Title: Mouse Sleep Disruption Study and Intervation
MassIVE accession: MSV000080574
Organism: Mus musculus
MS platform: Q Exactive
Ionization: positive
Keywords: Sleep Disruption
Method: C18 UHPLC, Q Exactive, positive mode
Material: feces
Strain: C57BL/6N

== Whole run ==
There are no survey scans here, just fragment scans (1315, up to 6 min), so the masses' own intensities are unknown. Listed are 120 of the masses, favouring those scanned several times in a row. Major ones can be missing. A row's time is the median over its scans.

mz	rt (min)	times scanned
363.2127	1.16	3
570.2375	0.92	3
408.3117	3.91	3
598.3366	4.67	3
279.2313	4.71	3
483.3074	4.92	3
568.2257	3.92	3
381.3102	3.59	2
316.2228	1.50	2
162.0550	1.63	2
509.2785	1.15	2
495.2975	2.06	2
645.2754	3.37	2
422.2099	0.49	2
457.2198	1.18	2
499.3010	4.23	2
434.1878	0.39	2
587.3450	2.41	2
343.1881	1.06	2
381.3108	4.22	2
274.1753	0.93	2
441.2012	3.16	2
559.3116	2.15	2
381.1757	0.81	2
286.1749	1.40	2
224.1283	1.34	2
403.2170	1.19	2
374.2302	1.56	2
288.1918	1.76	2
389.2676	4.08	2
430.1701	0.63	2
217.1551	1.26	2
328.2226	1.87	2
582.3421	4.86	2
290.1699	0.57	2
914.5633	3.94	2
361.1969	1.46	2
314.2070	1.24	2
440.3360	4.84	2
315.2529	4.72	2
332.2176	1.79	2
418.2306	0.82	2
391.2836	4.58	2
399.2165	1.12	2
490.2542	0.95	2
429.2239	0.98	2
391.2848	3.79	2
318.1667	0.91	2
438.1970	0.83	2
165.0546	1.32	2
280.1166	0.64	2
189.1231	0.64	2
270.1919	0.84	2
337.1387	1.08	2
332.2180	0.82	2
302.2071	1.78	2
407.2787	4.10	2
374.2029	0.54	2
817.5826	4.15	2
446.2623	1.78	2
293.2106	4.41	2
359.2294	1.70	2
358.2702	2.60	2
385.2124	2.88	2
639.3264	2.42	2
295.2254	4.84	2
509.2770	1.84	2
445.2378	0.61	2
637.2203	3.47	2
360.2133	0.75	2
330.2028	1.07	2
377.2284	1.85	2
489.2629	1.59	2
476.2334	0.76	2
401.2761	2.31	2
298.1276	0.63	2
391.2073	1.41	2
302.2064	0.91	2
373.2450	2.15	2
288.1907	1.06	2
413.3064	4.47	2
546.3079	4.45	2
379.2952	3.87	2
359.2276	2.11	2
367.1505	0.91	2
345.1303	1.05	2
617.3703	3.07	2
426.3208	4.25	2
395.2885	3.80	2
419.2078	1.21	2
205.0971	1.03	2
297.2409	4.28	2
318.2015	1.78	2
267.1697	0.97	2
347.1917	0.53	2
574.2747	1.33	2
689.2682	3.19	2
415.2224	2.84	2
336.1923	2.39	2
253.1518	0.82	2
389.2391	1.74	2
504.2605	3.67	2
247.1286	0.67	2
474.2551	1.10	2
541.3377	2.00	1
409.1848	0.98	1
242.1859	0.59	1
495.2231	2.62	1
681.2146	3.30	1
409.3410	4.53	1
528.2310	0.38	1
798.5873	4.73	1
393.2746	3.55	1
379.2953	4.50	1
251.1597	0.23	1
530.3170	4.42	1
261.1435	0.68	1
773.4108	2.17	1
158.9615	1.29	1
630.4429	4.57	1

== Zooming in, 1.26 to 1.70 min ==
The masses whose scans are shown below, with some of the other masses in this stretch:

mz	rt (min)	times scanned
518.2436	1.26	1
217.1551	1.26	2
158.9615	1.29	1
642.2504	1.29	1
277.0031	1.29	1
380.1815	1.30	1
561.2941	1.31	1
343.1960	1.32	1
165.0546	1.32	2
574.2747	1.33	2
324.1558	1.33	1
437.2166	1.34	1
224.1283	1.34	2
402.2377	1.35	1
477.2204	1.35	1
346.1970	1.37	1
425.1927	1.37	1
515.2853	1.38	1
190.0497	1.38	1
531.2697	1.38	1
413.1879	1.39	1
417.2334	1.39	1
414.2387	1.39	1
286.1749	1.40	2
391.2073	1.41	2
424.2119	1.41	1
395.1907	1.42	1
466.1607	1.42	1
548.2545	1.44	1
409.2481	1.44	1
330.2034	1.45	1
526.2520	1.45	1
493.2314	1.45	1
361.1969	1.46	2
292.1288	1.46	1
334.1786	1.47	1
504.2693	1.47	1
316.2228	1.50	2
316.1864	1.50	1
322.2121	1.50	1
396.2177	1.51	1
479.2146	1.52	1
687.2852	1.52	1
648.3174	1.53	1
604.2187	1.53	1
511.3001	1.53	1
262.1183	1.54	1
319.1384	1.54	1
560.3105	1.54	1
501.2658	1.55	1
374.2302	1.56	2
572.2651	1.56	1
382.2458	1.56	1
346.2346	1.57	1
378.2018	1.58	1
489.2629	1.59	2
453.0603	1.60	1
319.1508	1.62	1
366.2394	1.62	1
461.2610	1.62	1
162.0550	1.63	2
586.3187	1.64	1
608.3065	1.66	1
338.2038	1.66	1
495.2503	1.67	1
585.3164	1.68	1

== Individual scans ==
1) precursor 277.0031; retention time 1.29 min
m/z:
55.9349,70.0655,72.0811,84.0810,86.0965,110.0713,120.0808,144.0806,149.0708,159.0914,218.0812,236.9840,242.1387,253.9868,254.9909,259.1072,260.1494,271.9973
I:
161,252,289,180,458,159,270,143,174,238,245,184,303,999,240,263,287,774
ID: By mass alone: 72.0811 C4H10N+, 70.0655 C4H8N+. Commonly read as 70.0655 (proline immonium), though other structures fit.

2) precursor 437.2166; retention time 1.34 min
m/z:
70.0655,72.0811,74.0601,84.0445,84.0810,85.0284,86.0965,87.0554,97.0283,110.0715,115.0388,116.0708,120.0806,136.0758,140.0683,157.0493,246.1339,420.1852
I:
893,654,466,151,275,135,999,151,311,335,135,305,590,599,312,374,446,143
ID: By mass alone: 136.0758 C8H10NO+, 116.0708 C5H10NO2+, 115.0388 C5H7O3+, 87.0554 C3H7N2O+, 86.0965 C5H12N+, 85.0284 C4H5O2+, 84.0810 C5H10N+, 84.0445 C4H6NO+, 74.0601 C3H8NO+, 72.0811 C4H10N+, 70.0655 C4H8N+. Commonly read as 136.0758 (tyrosine immonium), 86.0965 (leucine or isoleucine immonium), 84.0810 (lysine or pipecolate immonium), though other structures fit.

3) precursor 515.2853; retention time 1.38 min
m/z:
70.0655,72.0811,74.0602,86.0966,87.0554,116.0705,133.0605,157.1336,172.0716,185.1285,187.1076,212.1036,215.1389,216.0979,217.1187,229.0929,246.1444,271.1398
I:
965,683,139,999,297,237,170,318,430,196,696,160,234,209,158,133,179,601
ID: Best ion formula, uncertain: C27H39N4O6+. (p = 0.53).
Annotated peaks: 70.0655 = C4H8N+; 72.0811 = C4H10N+; 74.0602 = C3H8NO+; 86.0966 = C5H12N+; 87.0554 = C3H7N2O+; 116.0705 = C5H10NO2+; 133.0605 = C4H9N2O3+; 157.1336 = C8H17N2O+; 172.0716 = C6H10N3O3+; 185.1285 = C9H17N2O2+; 187.1076 = C8H15N2O3+; 212.1036 = C9H14N3O3+; 215.1389 = C10H19N2O3+; 216.0979 = C8H14N3O4+; 217.1187 = C9H17N2O4+; 229.0929 = C8H13N4O4+; 246.1444 = C10H20N3O4+; 271.1398 = C11H19N4O4+

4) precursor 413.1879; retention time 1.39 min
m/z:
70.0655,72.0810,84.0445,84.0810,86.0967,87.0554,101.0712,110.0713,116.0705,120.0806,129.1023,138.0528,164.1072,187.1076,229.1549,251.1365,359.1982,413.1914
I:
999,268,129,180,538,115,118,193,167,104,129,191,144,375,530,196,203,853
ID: Best ion formula, uncertain: C17H30N2NaO8+. Another ion of the same compound would help confirm this. (p = 0.55).
Annotated peaks: 70.0655 = C4H8N+; 72.0810 = C4H10N+; 84.0445 = C4H6NO+; 84.0810 = C5H10N+; 86.0967 = C5H12N+; 87.0554 = C3H7N2O+; 101.0712 = C4H9N2O+; 116.0705 = C5H10NO2+; 129.1023 = C6H13N2O+; 138.0528 = C5H9NNaO2+; 164.1072 = C10H14NO+; 187.1076 = C8H15N2O3+; 229.1549 = C11H21N2O3+ (loss of C6H9NaO5); 251.1365 = C11H20N2NaO3+ (loss of C6H10O5); 413.1914 = C17H30N2NaO8+ (precursor)

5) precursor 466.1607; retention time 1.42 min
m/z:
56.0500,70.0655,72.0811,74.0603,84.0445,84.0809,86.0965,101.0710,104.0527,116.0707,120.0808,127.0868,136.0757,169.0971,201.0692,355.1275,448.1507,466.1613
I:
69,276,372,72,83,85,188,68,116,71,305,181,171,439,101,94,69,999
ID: Neutral losses: H2O to 448.1507. Candidate ion formulas, none certain: C24H24N3O7+, score 0.60. If right, neutral C24H23N3O7, [M+H]+. If C24H24N3O7+: peaks explained: 448.1507 C24H22N3O6+, 355.1275 C19H19N2O5+, 201.0692 C16H9+, 169.0971 C8H13N2O2+, 136.0757 C8H10NO+, 127.0868 C6H11N2O+, 116.0707 C5H10NO2+, 101.0710 C4H9N2O+, 86.0965 C5H12N+, 84.0809 C5H10N+, 84.0445 C4H6NO+, 74.0603 C3H8NO+, 72.0811 C4H10N+, 70.0655 C4H8N+, 56.0500 C3H6N+.

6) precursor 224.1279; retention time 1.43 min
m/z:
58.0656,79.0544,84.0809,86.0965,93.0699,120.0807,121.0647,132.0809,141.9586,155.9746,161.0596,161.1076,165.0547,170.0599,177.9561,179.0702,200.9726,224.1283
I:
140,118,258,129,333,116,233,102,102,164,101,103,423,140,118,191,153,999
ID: Best ion formula, uncertain: C12H18NO3+. (p = 0.87).
Annotated peaks: 58.0656 = C3H8N+ (loss of C9H10O3); 79.0544 = C6H7+ (loss of C6H11NO3); 84.0809 = C5H10N+ (loss of C7H8O3); 86.0965 = C5H12N+ (loss of C7H6O3); 93.0699 = C7H9+ (loss of C5H9NO3); 121.0647 = C8H9O+ (loss of C4H9NO2); 132.0809 = C9H10N+ (loss of C3H8O3); 161.0596 = C10H9O2+; 165.0547 = C9H9O3+ (loss of C3H9N); 179.0702 = C10H11O3+ (loss of C2H7N); 224.1283 = C12H18NO3+ (precursor)

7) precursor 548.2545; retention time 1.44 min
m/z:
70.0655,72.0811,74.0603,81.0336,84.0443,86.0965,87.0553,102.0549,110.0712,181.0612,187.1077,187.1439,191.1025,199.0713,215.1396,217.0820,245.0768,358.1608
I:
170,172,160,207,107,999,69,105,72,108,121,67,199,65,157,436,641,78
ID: Likely formula C22H37N5O11 ([M+H]+, ion C22H38N5O11+). (p = 0.77).
Annotated peaks: 70.0655 = C4H8N+; 72.0811 = C4H10N+; 74.0603 = C3H8NO+; 81.0336 = C5H5O+; 84.0443 = C4H6NO+; 86.0965 = C5H12N+; 87.0553 = C3H7N2O+; 102.0549 = C4H8NO2+; 110.0712 = C5H8N3+; 181.0612 = C8H9N2O3+; 187.1077 = C8H15N2O3+; 187.1439 = C9H19N2O2+; 191.1025 = C7H15N2O4+; 199.0713 = C8H11N2O4+; 215.1396 = C10H19N2O3+; 217.0820 = C8H13N2O5+; 245.0768 = C9H13N2O6+; 358.1608 = C15H24N3O7+ (loss of C7H14N2O4)

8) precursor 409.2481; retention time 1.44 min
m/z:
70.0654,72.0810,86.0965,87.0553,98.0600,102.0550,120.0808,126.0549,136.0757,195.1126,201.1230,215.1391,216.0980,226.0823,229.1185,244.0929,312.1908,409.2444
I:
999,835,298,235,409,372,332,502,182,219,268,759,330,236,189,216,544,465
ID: By mass alone: 136.0757 C8H10NO+, 102.0550 C4H8NO2+, 87.0553 C3H7N2O+, 86.0965 C5H12N+, 72.0810 C4H10N+, 70.0654 C4H8N+. Commonly read as 136.0757 (tyrosine immonium), 86.0965 (leucine or isoleucine immonium), 70.0654 (proline immonium), though other structures fit.

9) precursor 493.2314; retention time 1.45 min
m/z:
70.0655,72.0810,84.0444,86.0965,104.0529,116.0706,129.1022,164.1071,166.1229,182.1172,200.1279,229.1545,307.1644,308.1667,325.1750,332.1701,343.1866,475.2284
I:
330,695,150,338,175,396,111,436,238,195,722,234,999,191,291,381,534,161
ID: By mass alone: 166.1229 C10H16NO+, 116.0706 C5H10NO2+, 86.0965 C5H12N+, 84.0444 C4H6NO+, 72.0810 C4H10N+, 70.0655 C4H8N+. Commonly read as 86.0965 (leucine or isoleucine immonium), 70.0655 (proline immonium), though other structures fit.

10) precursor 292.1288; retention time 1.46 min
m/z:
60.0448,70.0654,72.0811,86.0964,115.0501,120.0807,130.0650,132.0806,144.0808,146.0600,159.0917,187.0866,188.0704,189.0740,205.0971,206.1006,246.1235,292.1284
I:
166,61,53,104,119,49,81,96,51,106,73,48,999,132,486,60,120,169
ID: Likely NC(CO)C(=O)NC(Cc1c[nH]c2ccccc12)C(=O)O or a close isomer (C14H17N3O4, [M+H]+). (p = 0.73). Likely class: Carboxylic acids and derivatives.
Annotated peaks: 60.0448 = C2H6NO+; 70.0654 = C4H8N+; 72.0811 = C4H10N+; 86.0964 = C5H12N+; 115.0501 = C4H7N2O2+ (loss of C10H11NO2); 130.0650 = C9H8N+ (loss of C5H10N2O4); 132.0806 = C9H10N+ (loss of C5H8N2O4); 144.0808 = C10H10N+ (loss of C4H8N2O4); 146.0600 = C9H8NO+ (loss of C5H10N2O3); 159.0917 = C10H11N2+ (loss of C4H7NO4); 187.0866 = C11H11N2O+ (loss of C3H7NO3); 188.0704 = C11H10NO2+ (loss of C3H8N2O2); 205.0971 = C11H13N2O2+ (loss of C3H5NO2); 246.1235 = C13H16N3O2+ (loss of CH2O2); 292.1284 = C14H18N3O4+ (precursor)

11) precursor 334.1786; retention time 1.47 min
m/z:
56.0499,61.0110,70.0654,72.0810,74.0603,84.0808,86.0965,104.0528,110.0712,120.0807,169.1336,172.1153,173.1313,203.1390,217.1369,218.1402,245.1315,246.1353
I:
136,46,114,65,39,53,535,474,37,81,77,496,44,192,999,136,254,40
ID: [M+H]+ of C14H27N3O4S; a weak lead is Met-Leu-Ala, CSCCC(N)C(=O)NC(CC(C)C)C(=O)NC(C)C(=O)O or something close to it. (p = 0.51).
Candidates for C14H27N3O4S [M+H]+, with the chance of each: Met-Leu-Ala, CSCCC(N)C(=O)NC(CC(C)C)C(=O)NC(C)C(=O)O, p=14%; Met-Ile-Ala, CCC(C)C(NC(=O)C(N)CCSC)C(=O)NC(C)C(=O)O, p=9%; other, p=77%
Annotated peaks: 56.0499 = C3H6N+; 61.0110 = C2H5S+; 70.0654 = C4H8N+; 72.0810 = C4H10N+; 84.0808 = C5H10N+; 86.0965 = C5H12N+; 104.0528 = C4H10NS+; 169.1336 = C9H17N2O+ (loss of C5H11NO3S); 172.1153 = C9H18NS+ (loss of C5H10N2O4); 203.1390 = C9H19N2O3+ (loss of C5H9NOS); 217.1369 = C10H21N2OS+ (loss of C4H7NO3); 245.1315 = C11H21N2O2S+ (loss of C3H7NO2)

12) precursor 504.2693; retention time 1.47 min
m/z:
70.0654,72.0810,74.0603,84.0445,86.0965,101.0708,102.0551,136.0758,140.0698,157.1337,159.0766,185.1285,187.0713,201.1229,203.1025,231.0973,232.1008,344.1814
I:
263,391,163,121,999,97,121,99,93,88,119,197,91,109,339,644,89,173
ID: By mass alone: 157.1337 C8H17N2O+, 136.0758 C8H10NO+, 102.0551 C4H8NO2+, 101.0708 C4H9N2O+, 86.0965 C5H12N+, 84.0445 C4H6NO+, 74.0603 C3H8NO+, 72.0810 C4H10N+, 70.0654 C4H8N+. Commonly read as 86.0965 (leucine or isoleucine immonium), 70.0654 (proline immonium), though other structures fit. Candidate ion formulas, none certain: C26H38N3O7+, score 0.12.

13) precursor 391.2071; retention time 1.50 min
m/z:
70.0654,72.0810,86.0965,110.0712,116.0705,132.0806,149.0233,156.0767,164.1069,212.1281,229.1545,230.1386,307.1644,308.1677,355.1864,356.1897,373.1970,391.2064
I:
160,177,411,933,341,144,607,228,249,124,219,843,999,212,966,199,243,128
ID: Likely formula C17H30N2O8 ([M+H]+, ion C17H31N2O8+). (p = 0.92). Likely class: Carboxylic acids and derivatives. A better scan would help confirm this.
Candidates for C17H30N2O8 [M+H]+, with the chance of each: CC(C)CC(NCC(=O)C(O)C(O)C(O)CO)C(=O)N1CCCC1C(=O)O (in silico), p=13%; other, p=87%
Annotated peaks: 70.0654 = C4H8N+; 72.0810 = C4H10N+; 86.0965 = C5H12N+; 116.0705 = C5H10NO2+; 132.0806 = C9H10N+; 149.0233 = C8H5O3+; 164.1069 = C10H14NO+; 212.1281 = C11H18NO3+ (loss of C6H13NO5); 229.1545 = C11H21N2O3+ (loss of C6H10O5); 230.1386 = C11H20NO4+ (loss of C6H11NO4); 307.1644 = C16H23N2O4+; 355.1864 = C17H27N2O6+ (loss of 2 H2O); 373.1970 = C17H29N2O7+ (loss of H2O); 391.2064 = C17H31N2O8+ (precursor)

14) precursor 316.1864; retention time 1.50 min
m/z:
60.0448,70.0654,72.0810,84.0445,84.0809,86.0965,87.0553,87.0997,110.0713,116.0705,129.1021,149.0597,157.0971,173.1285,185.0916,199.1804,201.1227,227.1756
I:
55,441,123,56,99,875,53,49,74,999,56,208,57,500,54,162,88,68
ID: Likely formula C14H25N3O5 ([M+H]+, ion C14H26N3O5+). (p = 0.98). Likely class: Carboxylic acids and derivatives.
Candidates for C14H25N3O5 [M+H]+, with the chance of each: Ser-Ile-Pro, CCC(C)C(NC(=O)C(N)CO)C(=O)N1CCCC1C(=O)O, p=17%; Ser-Leu-Pro, CC(C)CC(NC(=O)C(N)CO)C(=O)N1CCCC1C(=O)O, p=5%; Ile-Ser-Pro, CCC(C)C(N)C(=O)NC(CO)C(=O)N1CCCC1C(=O)O, p=5%; other, p=73%
Annotated peaks: 60.0448 = C2H6NO+; 70.0654 = C4H8N+; 72.0810 = C4H10N+; 84.0445 = C4H6NO+; 84.0809 = C5H10N+; 86.0965 = C5H12N+; 87.0553 = C3H7N2O+; 110.0713 = C5H8N3+; 116.0705 = C5H10NO2+; 129.1021 = C6H13N2O+ (loss of C8H13NO4); 149.0597 = C9H9O2+; 157.0971 = C7H13N2O2+ (loss of C7H13NO3); 173.1285 = C8H17N2O2+ (loss of C6H9NO3); 185.0916 = C8H13N2O3+ (loss of C6H13NO2); 199.1804 = C11H23N2O+ (loss of C3H3NO4); 201.1227 = C9H17N2O3+ (loss of C5H9NO2); 227.1756 = C12H23N2O2+ (loss of C2H3NO3)

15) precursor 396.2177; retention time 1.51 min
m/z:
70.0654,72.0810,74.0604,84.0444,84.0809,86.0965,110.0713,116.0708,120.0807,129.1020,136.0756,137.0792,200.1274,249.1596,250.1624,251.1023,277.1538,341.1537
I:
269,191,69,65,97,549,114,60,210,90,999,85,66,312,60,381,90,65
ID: By mass alone: 116.0708 C5H10NO2+, 86.0965 C5H12N+, 84.0809 C5H10N+, 84.0444 C4H6NO+, 74.0604 C3H8NO+, 72.0810 C4H10N+, 70.0654 C4H8N+. Commonly read as 86.0965 (leucine or isoleucine immonium), 70.0654 (proline immonium), though other structures fit.

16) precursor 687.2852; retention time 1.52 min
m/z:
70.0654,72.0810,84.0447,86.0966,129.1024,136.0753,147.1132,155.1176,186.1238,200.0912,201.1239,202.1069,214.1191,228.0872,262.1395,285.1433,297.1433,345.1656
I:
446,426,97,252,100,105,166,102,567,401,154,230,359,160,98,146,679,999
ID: By mass alone: 129.1024 C6H13N2O+, 86.0966 C5H12N+, 84.0447 C4H6NO+, 72.0810 C4H10N+, 70.0654 C4H8N+. Commonly read as 86.0966 (leucine or isoleucine immonium), 70.0654 (proline immonium), though other structures fit.

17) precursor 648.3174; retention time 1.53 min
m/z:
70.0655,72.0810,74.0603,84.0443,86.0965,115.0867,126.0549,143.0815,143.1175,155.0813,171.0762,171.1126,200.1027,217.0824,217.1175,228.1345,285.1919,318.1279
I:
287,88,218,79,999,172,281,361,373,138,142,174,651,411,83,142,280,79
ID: By mass alone: 171.0762 C7H11N2O3+, 143.0815 C6H11N2O2+, 115.0867 C5H11N2O+, 86.0965 C5H12N+, 84.0443 C4H6NO+, 74.0603 C3H8NO+, 72.0810 C4H10N+, 70.0655 C4H8N+. Commonly read as 86.0965 (leucine or isoleucine immonium), 70.0655 (proline immonium), though other structures fit.

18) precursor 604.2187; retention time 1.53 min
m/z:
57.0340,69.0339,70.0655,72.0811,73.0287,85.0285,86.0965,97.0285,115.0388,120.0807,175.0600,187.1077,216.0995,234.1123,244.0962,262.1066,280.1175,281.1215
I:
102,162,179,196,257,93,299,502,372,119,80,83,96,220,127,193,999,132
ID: By mass alone: 115.0388 C5H7O3+, 97.0285 C5H5O2+, 86.0965 C5H12N+, 85.0285 C4H5O2+, 73.0287 C3H5O2+, 72.0811 C4H10N+, 70.0655 C4H8N+, 69.0339 C4H5O+, 57.0340 C3H5O+. Commonly read as 86.0965 (leucine or isoleucine immonium), 70.0655 (proline immonium), though other structures fit. Candidate ion formulas, none certain: C33H34NO10+, score 0.19.

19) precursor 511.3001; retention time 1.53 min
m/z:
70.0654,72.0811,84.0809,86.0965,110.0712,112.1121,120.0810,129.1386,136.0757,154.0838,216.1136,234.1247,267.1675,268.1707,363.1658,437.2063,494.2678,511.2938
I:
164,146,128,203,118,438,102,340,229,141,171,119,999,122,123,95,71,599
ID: By mass alone: 129.1386 C7H17N2+, 112.1121 C7H14N+, 86.0965 C5H12N+, 84.0809 C5H10N+, 72.0811 C4H10N+, 70.0654 C4H8N+. Commonly read as 86.0965 (leucine or isoleucine immonium), 70.0654 (proline immonium), though other structures fit. Candidate ion formulas, none certain: C26H43N2O8+, score 0.28.

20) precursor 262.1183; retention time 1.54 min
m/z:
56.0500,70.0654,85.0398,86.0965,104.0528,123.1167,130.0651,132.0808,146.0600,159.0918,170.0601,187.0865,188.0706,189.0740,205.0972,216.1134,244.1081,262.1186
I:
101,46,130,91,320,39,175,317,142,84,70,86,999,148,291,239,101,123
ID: Likely Glycyl-tryptophan, NCC(=O)NC(Cc1c[nH]c2ccccc12)C(=O)O or a close isomer (C13H15N3O3, [M+H]+). (p = 0.72). Likely class: Carboxylic acids and derivatives.
Annotated peaks: 56.0500 = C3H6N+; 70.0654 = C4H8N+ (loss of C9H8N2O3); 85.0398 = C3H5N2O+ (loss of C10H11NO2); 86.0965 = C5H12N+ (loss of C8H4N2O3); 130.0651 = C9H8N+ (loss of C4H8N2O3); 132.0808 = C9H10N+ (loss of C4H6N2O3); 146.0600 = C9H8NO+ (loss of C4H8N2O2); 159.0918 = C10H11N2+ (loss of C3H5NO3); 170.0601 = C11H8NO+ (loss of C2H8N2O2); 187.0865 = C11H11N2O+ (loss of C2H5NO2); 188.0706 = C11H10NO2+ (loss of C2H6N2O); 205.0972 = C11H13N2O2+ (loss of C2H3NO); 216.1134 = C12H14N3O+ (loss of CH2O2); 244.1081 = C13H14N3O2+ (loss of H2O); 262.1186 = C13H16N3O3+ (precursor)

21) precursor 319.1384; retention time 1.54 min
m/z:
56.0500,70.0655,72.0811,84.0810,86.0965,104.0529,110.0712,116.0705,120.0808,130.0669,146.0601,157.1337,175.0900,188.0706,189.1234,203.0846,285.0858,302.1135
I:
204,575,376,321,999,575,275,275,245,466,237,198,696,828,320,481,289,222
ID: [M+H]+ of C15H18N4O4; a weak lead is Asn-Trp, NC(=O)CC(N)C(=O)NC(Cc1c[nH]c2ccccc12)C(=O)O or something close to it. (p = 0.68). Likely class: Carboxylic acids and derivatives.
Annotated peaks: 56.0500 = C3H6N+; 70.0655 = C4H8N+; 72.0811 = C4H10N+; 84.0810 = C5H10N+; 86.0965 = C5H12N+; 110.0712 = C5H8N3+; 116.0705 = C5H10NO2+; 146.0601 = C9H8NO+ (loss of C6H11N3O3); 188.0706 = C11H10NO2+ (loss of C4H9N3O2); 302.1135 = C15H16N3O4+ (loss of NH3)

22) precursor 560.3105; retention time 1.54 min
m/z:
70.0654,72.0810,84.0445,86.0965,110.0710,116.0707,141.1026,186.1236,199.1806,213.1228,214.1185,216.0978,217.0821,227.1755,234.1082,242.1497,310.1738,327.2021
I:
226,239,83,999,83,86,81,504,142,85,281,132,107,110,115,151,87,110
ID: By mass alone: 141.1026 C7H13N2O+, 116.0707 C5H10NO2+, 110.0710 C5H8N3+, 86.0965 C5H12N+, 84.0445 C4H6NO+, 72.0810 C4H10N+, 70.0654 C4H8N+. Commonly read as 86.0965 (leucine or isoleucine immonium), 70.0654 (proline immonium), though other structures fit.

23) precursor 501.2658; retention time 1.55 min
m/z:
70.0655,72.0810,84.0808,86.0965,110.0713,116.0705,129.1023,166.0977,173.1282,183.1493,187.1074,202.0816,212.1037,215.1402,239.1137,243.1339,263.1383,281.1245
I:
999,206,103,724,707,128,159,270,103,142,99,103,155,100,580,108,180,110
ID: Best ion formula, uncertain: C21H37N6O8+. Another ion of the same compound would help confirm this. (p = 0.60).
Annotated peaks: 70.0655 = C4H8N+; 72.0810 = C4H10N+; 84.0808 = C5H10N+; 86.0965 = C5H12N+; 110.0713 = C5H8N3+; 116.0705 = C5H10NO2+; 129.1023 = C6H13N2O+; 166.0977 = C8H12N3O+; 173.1282 = C8H17N2O2+; 183.1493 = C10H19N2O+; 187.1074 = C8H15N2O3+; 202.0816 = C7H12N3O4+; 212.1037 = C9H14N3O3+; 215.1402 = C10H19N2O3+; 263.1383 = C14H19N2O3+

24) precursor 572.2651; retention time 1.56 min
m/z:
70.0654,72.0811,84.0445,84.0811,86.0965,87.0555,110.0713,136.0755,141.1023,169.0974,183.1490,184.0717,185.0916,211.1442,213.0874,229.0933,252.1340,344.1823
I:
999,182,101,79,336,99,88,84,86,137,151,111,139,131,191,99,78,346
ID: By mass alone: 87.0555 C3H7N2O+, 86.0965 C5H12N+, 84.0811 C5H10N+, 84.0445 C4H6NO+, 72.0811 C4H10N+, 70.0654 C4H8N+. Commonly read as 70.0654 (proline immonium), though other structures fit. Candidate ion formulas, none certain: C22H42N3O14+, score 0.10.

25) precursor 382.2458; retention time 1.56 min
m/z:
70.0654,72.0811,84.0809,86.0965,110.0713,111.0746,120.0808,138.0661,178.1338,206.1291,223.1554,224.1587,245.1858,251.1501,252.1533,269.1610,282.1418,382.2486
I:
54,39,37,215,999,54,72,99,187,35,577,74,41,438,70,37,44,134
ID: [M+H]+ of C18H31N5O4; a weak lead is CCC(C)C(NC(=O)C(Cc1cnc[nH]1)NC(=O)C(N)CC(C)C)C(=O)O or something close to it. (p = 0.52). Likely class: Polypeptides.
Annotated peaks: 70.0654 = C4H8N+; 86.0965 = C5H12N+; 110.0713 = C5H8N3+; 138.0661 = C6H8N3O+; 178.1338 = C10H16N3+; 223.1554 = C11H19N4O+ (loss of C7H13NO3); 245.1858 = C12H25N2O3+ (loss of C6H7N3O); 251.1501 = C12H19N4O2+ (loss of C6H13NO2); 382.2486 = C18H32N5O4+ (precursor)

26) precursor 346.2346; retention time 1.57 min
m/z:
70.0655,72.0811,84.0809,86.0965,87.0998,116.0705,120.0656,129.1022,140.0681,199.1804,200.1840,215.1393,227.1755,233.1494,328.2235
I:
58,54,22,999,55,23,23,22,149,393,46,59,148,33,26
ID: [M+H]+ of C16H31N3O5; a weak lead is Leu-Leu-Thr, CC(C)CC(N)C(=O)NC(CC(C)C)C(=O)NC(C(=O)O)C(C)O or something close to it. (p = 0.51). Likely class: Polypeptides.
Annotated peaks: 70.0655 = C4H8N+; 72.0811 = C4H10N+; 86.0965 = C5H12N+; 199.1804 = C11H23N2O+ (loss of C5H9NO4); 215.1393 = C10H19N2O3+ (loss of C6H13NO2); 227.1755 = C12H23N2O2+ (loss of C4H9NO3)

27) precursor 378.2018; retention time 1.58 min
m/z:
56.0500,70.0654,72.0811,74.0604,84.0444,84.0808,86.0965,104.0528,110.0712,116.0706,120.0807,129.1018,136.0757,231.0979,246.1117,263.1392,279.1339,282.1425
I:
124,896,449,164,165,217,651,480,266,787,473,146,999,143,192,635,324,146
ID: Likely formula C19H27N3O5 ([M+H]+, ion C19H28N3O5+). (p = 0.92). Likely class: Carboxylic acids and derivatives. A better scan would help confirm this.
Candidates for C19H27N3O5 [M+H]+, with the chance of each: Val-Tyr-Pro, CC(C)C(N)C(=O)NC(Cc1ccc(O)cc1)C(=O)N1CCCC1C(=O)O, p=25%; Tyr-Val-Pro, CC(C)C(NC(=O)C(N)Cc1ccc(O)cc1)C(=O)N1CCCC1C(=O)O, p=18%; other, p=57%
Annotated peaks: 56.0500 = C3H6N+; 70.0654 = C4H8N+; 72.0811 = C4H10N+; 74.0604 = C3H8NO+; 84.0444 = C4H6NO+; 84.0808 = C5H10N+; 86.0965 = C5H12N+; 110.0712 = C5H8N3+; 116.0706 = C5H10NO2+; 129.1018 = C6H13N2O+; 136.0757 = C8H10NO+; 231.0979 = C9H15N2O5+ (loss of C10H13N); 246.1117 = C14H16NO3+ (loss of C5H12N2O2); 263.1392 = C14H19N2O3+ (loss of C5H9NO2); 279.1339 = C14H19N2O4+ (loss of C5H9NO)

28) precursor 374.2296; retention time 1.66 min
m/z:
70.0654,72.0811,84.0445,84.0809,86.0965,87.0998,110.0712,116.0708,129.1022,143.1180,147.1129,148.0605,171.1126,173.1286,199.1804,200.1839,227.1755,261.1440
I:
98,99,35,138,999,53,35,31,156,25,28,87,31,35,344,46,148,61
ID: [M+H]+ of C17H31N3O6; a weak lead is Ile-Ile-Glu, CCC(C)C(N)C(=O)NC(C(=O)NC(CCC(=O)O)C(=O)O)C(C)CC or something close to it. (p = 0.51).
Candidates for C17H31N3O6 [M+H]+, with the chance of each: Ile-Ile-Glu, CCC(C)C(N)C(=O)NC(C(=O)NC(CCC(=O)O)C(=O)O)C(C)CC, p=16%; Leu-Leu-Glu, CC(C)CC(N)C(=O)NC(CC(C)C)C(=O)NC(CCC(=O)O)C(=O)O, p=10%; Ile-Leu-Glu, CCC(C)C(N)C(=O)NC(CC(C)C)C(=O)NC(CCC(=O)O)C(=O)O, p=7%; Leu-Ile-Glu, CCC(C)C(NC(=O)C(N)CC(C)C)C(=O)NC(CCC(=O)O)C(=O)O, p=5%; other, p=62%
Annotated peaks: 70.0654 = C4H8N+; 72.0811 = C4H10N+; 84.0809 = C5H10N+; 86.0965 = C5H12N+; 129.1022 = C6H13N2O+; 148.0605 = C5H10NO4+; 199.1804 = C11H23N2O+ (loss of C6H9NO5); 227.1755 = C12H23N2O2+ (loss of C5H9NO4); 261.1440 = C11H21N2O5+ (loss of C6H11NO)

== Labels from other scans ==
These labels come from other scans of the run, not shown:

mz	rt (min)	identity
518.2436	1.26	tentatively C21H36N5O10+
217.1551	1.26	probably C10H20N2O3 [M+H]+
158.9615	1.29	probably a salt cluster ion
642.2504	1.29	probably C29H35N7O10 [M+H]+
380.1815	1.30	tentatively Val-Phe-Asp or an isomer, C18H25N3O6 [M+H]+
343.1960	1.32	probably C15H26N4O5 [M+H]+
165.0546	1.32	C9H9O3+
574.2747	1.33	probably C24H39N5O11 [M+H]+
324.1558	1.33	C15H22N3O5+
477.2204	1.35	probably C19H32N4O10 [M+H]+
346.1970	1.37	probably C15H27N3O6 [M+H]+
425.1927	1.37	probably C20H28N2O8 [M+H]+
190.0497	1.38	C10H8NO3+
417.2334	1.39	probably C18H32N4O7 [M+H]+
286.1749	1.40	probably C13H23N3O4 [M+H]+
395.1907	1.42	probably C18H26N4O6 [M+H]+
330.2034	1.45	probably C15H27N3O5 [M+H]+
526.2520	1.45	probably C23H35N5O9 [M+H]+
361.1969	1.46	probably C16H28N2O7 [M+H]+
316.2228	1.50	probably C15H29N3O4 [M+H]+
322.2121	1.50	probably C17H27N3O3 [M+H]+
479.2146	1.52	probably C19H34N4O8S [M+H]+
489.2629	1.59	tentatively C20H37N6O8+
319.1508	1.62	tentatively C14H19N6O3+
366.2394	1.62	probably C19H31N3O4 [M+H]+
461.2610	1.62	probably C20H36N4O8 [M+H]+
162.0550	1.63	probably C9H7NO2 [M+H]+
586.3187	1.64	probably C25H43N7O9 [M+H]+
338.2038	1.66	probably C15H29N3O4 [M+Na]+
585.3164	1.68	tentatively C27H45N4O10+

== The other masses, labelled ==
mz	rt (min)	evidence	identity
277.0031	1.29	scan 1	unknown
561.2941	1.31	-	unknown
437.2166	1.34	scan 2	unknown
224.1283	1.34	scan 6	tentatively C12H18NO3+
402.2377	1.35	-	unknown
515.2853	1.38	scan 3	tentatively C27H39N4O6+
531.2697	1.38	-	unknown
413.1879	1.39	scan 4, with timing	probably [M+Na]+ of the molecule that gives 391.2073 (C17H30N2O8)
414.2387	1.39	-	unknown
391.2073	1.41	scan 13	probably C17H30N2O8 [M+H]+
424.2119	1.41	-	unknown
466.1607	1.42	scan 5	unknown
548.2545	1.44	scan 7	probably C22H37N5O11 [M+H]+
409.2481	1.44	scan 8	unknown
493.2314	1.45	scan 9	unknown
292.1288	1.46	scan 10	likely NC(CO)C(=O)NC(Cc1c[nH]c2ccccc12)C(=O)O or an isomer, C14H17N3O4 [M+H]+
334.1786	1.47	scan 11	tentatively Met-Leu-Ala or an isomer, C14H27N3O4S [M+H]+
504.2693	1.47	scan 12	unknown
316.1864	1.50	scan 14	probably C14H25N3O5 [M+H]+
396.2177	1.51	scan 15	unknown
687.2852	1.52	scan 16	unknown
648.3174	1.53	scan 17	unknown
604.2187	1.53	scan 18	unknown
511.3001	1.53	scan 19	unknown
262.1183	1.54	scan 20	likely Glycyl-tryptophan or an isomer, C13H15N3O3 [M+H]+
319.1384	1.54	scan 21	tentatively Asn-Trp or an isomer, C15H18N4O4 [M+H]+
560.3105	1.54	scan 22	unknown
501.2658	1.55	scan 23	tentatively C21H37N6O8+
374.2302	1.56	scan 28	tentatively Ile-Ile-Glu or an isomer, C17H31N3O6 [M+H]+
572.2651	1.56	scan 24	unknown
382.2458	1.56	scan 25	tentatively CCC(C)C(NC(=O)C(Cc1cnc[nH]1)NC(=O)C(N)CC(C)C)C(=O)O or an isomer, C18H31N5O4 [M+H]+
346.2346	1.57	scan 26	tentatively Leu-Leu-Thr or an isomer, C16H31N3O5 [M+H]+
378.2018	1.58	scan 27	probably C19H27N3O5 [M+H]+
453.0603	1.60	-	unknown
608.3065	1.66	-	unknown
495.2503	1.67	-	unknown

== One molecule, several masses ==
- At 1.41 min, 2 masses probably come from one molecule, C17H30N2O8: 391.2073 [M+H]+ and 413.1879 [M+Na]+.